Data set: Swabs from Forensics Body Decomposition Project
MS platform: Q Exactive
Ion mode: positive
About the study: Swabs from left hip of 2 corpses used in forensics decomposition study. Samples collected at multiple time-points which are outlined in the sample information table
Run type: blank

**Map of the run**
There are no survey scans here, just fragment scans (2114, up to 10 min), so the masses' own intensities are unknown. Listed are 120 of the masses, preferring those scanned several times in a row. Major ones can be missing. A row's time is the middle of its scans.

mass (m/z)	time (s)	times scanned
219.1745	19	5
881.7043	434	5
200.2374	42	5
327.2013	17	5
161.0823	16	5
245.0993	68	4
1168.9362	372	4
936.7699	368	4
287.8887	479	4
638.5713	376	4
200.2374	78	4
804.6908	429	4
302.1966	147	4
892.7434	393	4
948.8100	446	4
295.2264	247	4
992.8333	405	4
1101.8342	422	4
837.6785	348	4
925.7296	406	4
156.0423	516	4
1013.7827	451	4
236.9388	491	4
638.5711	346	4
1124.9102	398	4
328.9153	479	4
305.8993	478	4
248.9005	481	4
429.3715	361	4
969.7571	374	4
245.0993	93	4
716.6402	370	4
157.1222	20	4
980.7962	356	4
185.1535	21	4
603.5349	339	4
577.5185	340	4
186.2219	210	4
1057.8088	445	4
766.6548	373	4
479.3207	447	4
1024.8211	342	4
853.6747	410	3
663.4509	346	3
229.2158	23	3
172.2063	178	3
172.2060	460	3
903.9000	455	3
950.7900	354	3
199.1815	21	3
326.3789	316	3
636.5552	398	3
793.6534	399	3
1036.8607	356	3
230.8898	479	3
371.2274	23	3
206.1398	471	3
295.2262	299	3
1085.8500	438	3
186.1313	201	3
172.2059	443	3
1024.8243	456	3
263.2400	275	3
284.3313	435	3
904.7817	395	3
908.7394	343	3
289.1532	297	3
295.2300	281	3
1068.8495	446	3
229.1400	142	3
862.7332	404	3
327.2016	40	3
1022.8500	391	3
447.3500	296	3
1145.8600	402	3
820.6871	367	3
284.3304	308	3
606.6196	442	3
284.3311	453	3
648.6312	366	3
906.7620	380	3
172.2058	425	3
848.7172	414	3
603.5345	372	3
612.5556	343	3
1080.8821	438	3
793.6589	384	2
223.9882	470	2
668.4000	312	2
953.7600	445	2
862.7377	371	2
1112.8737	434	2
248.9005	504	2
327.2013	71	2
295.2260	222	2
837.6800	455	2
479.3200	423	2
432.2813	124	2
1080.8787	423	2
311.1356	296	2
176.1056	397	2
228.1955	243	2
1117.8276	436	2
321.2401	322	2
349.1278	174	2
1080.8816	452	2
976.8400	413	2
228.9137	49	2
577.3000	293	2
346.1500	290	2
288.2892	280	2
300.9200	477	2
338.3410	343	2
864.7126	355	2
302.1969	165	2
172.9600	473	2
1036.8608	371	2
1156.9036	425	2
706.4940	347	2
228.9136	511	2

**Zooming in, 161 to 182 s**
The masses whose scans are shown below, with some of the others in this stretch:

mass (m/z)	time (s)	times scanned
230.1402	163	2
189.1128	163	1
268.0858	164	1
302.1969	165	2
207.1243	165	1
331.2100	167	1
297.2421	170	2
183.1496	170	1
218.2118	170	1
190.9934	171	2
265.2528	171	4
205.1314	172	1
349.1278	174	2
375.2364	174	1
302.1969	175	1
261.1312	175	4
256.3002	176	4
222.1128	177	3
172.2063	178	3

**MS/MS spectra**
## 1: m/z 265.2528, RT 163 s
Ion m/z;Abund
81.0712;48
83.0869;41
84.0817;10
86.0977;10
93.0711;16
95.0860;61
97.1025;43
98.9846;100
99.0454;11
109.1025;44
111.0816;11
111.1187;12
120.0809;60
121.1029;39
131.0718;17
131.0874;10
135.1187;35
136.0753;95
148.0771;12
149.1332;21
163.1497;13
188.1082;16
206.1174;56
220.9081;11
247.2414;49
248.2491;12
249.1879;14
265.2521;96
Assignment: Low-mass fragments fit 163.1497 C12H19+, 149.1332 C11H17+, 121.1029 C9H13+, 111.0816 C7H11O+, 109.1025 C8H13+, 97.1025 C7H13+, 95.0860 C7H11+, 93.0711 C7H9+, 83.0869 C6H11+, 81.0712 C6H9+.

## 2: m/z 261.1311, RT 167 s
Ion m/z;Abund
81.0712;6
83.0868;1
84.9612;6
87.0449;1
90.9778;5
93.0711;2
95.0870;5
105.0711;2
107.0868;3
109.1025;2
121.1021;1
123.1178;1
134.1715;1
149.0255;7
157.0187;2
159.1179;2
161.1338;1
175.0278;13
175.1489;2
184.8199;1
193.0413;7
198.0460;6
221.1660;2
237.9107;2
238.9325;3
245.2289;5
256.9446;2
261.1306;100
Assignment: Ion formula probably C10H22NaO6+. Another ion of the same compound would help confirm this.

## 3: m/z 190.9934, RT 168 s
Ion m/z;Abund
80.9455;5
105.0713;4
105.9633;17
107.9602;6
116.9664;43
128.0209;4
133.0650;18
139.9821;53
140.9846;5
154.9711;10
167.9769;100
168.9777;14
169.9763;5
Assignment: Likely inorganic or metal-containing ion.

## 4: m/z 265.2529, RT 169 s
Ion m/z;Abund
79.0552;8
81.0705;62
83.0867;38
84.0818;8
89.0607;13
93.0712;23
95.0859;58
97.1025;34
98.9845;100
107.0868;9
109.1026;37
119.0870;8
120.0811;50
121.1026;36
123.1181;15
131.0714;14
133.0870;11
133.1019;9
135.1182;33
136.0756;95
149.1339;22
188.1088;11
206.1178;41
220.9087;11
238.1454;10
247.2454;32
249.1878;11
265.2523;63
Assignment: Low-mass fragments fit 149.1339 C11H17+, 135.1182 C10H15+, 123.1181 C9H15+, 121.1026 C9H13+, 109.1026 C8H13+, 107.0868 C8H11+, 97.1025 C7H13+, 95.0859 C7H11+, 93.0712 C7H9+, 83.0867 C6H11+, 81.0705 C6H9+, 79.0552 C6H7+.

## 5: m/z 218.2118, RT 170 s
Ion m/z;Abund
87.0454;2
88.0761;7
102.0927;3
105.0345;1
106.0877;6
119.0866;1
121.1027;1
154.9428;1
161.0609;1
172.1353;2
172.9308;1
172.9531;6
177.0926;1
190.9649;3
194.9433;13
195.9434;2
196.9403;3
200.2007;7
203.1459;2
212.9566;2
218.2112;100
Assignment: Composition C12H28NO2+; not identified further.

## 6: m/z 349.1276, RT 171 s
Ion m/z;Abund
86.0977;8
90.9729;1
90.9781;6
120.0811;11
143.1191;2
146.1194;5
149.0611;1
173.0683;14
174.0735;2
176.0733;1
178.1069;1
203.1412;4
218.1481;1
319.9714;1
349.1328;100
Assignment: Low-mass fragments fit 143.1191 C7H15N2O+, 120.0811 C8H10N+, 86.0977 C5H12N+.

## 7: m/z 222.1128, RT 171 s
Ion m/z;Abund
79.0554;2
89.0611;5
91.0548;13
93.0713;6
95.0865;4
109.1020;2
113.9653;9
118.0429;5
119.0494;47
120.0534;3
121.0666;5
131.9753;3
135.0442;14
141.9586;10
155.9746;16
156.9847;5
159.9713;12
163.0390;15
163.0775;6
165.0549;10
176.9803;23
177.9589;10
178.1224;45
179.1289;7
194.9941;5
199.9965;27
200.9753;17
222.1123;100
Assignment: Ion formula probably C12H16NO3+.
Peak assignments:
- 79.0554: C6H7+ loss of C6H9NO3
- 91.0548: C7H7+ loss of C5H9NO3
- 93.0713: C7H9+ loss of C5H7NO3
- 95.0865: C7H11+ loss of C5H5NO3
- 109.1020: C8H13+ loss of C4H3NO3
- 119.0494: C8H7O+ loss of C4H9NO2
- 135.0442: C8H7O2+ loss of C4H9NO
- 163.0390: C9H7O3+ loss of C3H9N
- 165.0549: C9H9O3+ loss of C3H7N
- 178.1224: C11H16NO+ loss of CO2
- 222.1123: C12H16NO3+ precursor

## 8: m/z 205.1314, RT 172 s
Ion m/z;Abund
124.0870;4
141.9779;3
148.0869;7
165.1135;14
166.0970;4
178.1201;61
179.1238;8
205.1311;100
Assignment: C10H18N2NaO+; most likely C10H18N2O as [M+Na]+. No structure assigned. Another ion of the same compound would help confirm this.
Peak assignments:
- 178.1201: C9H17NNaO+ loss of HCN
- 205.1311: C10H18N2NaO+ precursor

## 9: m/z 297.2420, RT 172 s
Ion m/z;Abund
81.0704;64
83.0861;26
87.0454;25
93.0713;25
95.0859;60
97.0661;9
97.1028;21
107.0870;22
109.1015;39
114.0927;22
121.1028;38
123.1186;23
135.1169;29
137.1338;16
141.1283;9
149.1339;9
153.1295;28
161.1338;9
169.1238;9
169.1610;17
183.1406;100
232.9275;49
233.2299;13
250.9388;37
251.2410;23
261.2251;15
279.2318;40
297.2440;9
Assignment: Ion formula probably C18H33O3+.
Peak assignments:
- 81.0704: C6H9+
- 83.0861: C6H11+
- 87.0454: C4H7O2+
- 93.0713: C7H9+
- 95.0859: C7H11+
- 97.0661: C6H9O+
- 107.0870: C8H11+ loss of C10H22O3
- 109.1015: C8H13+ loss of C10H20O3
- 121.1028: C9H13+ loss of C9H20O3
- 135.1169: C10H15+ loss of C8H18O3
- 137.1338: C10H17+ loss of C8H16O3
- 141.1283: C9H17O+ loss of C9H16O2
- 149.1339: C11H17+ loss of C7H16O3
- 161.1338: C12H17+
- 169.1238: C10H17O2+ loss of C8H16O
- 279.2318: C18H31O2+ loss of H2O
- 297.2440: C18H33O3+ precursor

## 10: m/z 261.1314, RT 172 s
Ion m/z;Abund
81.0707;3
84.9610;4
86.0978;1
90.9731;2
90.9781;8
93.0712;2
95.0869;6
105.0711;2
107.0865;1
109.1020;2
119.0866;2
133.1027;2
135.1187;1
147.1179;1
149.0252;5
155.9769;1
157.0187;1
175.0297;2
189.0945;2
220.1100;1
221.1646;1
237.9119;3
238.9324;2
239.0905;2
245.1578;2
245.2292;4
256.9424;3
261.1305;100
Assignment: Low-mass fragments fit 147.1179 C11H15+, 133.1027 C10H13+, 119.0866 C9H11+, 109.1020 C8H13+, 107.0865 C8H11+, 105.0711 C8H9+, 95.0869 C7H11+, 93.0712 C7H9+, 81.0707 C6H9+.

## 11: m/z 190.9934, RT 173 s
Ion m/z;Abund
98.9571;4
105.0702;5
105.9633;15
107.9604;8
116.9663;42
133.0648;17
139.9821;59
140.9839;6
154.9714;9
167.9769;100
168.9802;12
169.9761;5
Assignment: Likely inorganic or metal-containing ion.

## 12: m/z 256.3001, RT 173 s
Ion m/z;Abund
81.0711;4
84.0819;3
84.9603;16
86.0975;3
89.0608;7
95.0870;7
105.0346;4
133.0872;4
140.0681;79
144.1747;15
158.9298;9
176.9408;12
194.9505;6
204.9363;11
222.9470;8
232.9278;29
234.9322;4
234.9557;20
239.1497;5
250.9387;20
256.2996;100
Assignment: Ion formula probably C17H38N+. The call may need more than this one scan. Some main peaks are unassigned, so the spectrum may be mixed.

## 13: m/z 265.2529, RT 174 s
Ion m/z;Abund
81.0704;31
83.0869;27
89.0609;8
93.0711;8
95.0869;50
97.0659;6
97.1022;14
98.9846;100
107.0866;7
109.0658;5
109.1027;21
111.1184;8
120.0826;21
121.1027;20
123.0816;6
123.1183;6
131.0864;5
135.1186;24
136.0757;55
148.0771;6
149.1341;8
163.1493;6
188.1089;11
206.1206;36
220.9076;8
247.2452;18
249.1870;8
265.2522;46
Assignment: Low-mass fragments fit 163.1493 C12H19+, 149.1341 C11H17+, 123.1183 C9H15+, 123.0816 C8H11O+, 121.1027 C9H13+, 111.1184 C8H15+, 109.1027 C8H13+, 109.0658 C7H9O+, 107.0866 C8H11+, 97.1022 C7H13+, 97.0659 C6H9O+, 95.0869 C7H11+, 93.0711 C7H9+, 83.0869 C6H11+, 81.0704 C6H9+.

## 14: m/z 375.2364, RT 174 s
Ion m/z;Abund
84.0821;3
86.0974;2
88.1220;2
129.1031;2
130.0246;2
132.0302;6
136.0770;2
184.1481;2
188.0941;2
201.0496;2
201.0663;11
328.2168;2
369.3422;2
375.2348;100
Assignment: Low-mass fragments fit 136.0770 C8H10NO+, 86.0974 C5H12N+, 84.0821 C5H10N+.

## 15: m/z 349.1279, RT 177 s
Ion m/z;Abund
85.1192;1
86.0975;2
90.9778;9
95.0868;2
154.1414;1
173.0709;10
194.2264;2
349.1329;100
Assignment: Low-mass fragments fit 95.0868 C7H11+, 86.0975 C5H12N+.

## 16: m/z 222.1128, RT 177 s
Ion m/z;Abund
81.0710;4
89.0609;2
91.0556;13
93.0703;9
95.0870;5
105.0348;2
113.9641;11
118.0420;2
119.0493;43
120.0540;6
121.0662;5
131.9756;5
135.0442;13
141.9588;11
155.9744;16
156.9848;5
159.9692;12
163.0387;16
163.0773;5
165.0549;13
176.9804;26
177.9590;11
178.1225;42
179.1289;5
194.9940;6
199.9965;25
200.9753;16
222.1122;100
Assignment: C12H16NO3+; most likely C12H15NO3 as [M+H]+. No structure assigned.
Peak assignments:
- 81.0710: C6H9+ loss of C6H7NO3
- 91.0556: C7H7+ loss of C5H9NO3
- 93.0703: C7H9+ loss of C5H7NO3
- 95.0870: C7H11+ loss of C5H5NO3
- 105.0348: C7H5O+ loss of C5H11NO2
- 119.0493: C8H7O+ loss of C4H9NO2
- 121.0662: C8H9O+ loss of C4H7NO2
- 135.0442: C8H7O2+ loss of C4H9NO
- 163.0387: C9H7O3+ loss of C3H9N
- 165.0549: C9H9O3+ loss of C3H7N
- 178.1225: C11H16NO+ loss of CO2
- 222.1122: C12H16NO3+ precursor

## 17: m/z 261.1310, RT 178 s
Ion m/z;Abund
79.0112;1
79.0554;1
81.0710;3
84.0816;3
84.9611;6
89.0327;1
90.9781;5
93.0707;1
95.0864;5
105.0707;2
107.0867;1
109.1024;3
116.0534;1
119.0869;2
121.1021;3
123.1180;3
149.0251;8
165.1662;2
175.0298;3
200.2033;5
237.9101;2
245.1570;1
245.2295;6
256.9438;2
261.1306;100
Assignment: Low-mass fragments fit 123.1180 C9H15+, 121.1021 C9H13+, 119.0869 C9H11+, 109.1024 C8H13+, 107.0867 C8H11+, 105.0707 C8H9+, 95.0864 C7H11+, 93.0707 C7H9+, 84.0816 C5H10N+, 81.0710 C6H9+, 79.0554 C6H7+.

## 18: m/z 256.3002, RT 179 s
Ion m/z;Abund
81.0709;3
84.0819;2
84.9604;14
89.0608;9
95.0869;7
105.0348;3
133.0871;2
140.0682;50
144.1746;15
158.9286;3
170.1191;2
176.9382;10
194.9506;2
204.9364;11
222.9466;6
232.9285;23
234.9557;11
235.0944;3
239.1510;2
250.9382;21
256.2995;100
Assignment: Ion formula probably C17H38N+. The call may need more than this one scan. Some main peaks are unassigned, so the spectrum may be mixed.

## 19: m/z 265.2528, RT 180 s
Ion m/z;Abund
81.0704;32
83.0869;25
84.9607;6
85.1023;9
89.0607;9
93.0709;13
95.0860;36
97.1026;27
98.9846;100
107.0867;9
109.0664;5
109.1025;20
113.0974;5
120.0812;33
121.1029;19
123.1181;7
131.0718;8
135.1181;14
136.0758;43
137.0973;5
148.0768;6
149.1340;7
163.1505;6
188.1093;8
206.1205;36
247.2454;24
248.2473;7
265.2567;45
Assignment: Low-mass fragments fit 149.1340 C11H17+, 137.0973 C9H13O+, 135.1181 C10H15+, 123.1181 C9H15+, 109.1025 C8H13+, 109.0664 C7H9O+, 107.0867 C8H11+, 97.1026 C7H13+, 95.0860 C7H11+, 93.0709 C7H9+, 85.1023 C6H13+, 83.0869 C6H11+, 81.0704 C6H9+.

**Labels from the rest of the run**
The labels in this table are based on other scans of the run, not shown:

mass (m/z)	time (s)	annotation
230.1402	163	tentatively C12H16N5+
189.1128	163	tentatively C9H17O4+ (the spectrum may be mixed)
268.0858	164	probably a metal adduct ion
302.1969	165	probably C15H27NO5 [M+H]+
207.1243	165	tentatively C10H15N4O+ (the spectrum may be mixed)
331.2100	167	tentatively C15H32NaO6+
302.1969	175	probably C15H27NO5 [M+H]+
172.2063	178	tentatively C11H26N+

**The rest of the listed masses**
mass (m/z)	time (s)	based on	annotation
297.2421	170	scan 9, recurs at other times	tentatively C18H33O3+ (perhaps background, or a peak's tail)
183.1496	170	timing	probably [M+H]+ of the molecule that gives 205.1314 (C10H18N2O)
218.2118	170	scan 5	probably C12H28NO2+
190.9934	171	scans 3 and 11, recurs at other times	probably an inorganic or metal-containing ion (perhaps background, or a peak's tail)
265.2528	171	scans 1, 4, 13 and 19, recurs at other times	unassigned (perhaps background, or a peak's tail)
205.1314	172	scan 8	probably C10H18N2O [M+Na]+
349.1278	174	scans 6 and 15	unassigned
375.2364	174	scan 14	unassigned
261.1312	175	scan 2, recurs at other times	tentatively C10H22NaO6+ (perhaps background, or a peak's tail)
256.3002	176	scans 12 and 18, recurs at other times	tentatively C17H38N+ (the spectrum may be mixed) (perhaps background, or a peak's tail)
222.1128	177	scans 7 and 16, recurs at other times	probably C12H15NO3 [M+H]+ (perhaps background, or a peak's tail)

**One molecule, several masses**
- At 172 s, 2 masses probably come from one molecule, C10H18N2O: 205.1314 [M+Na]+ and 183.1496 [M+H]+.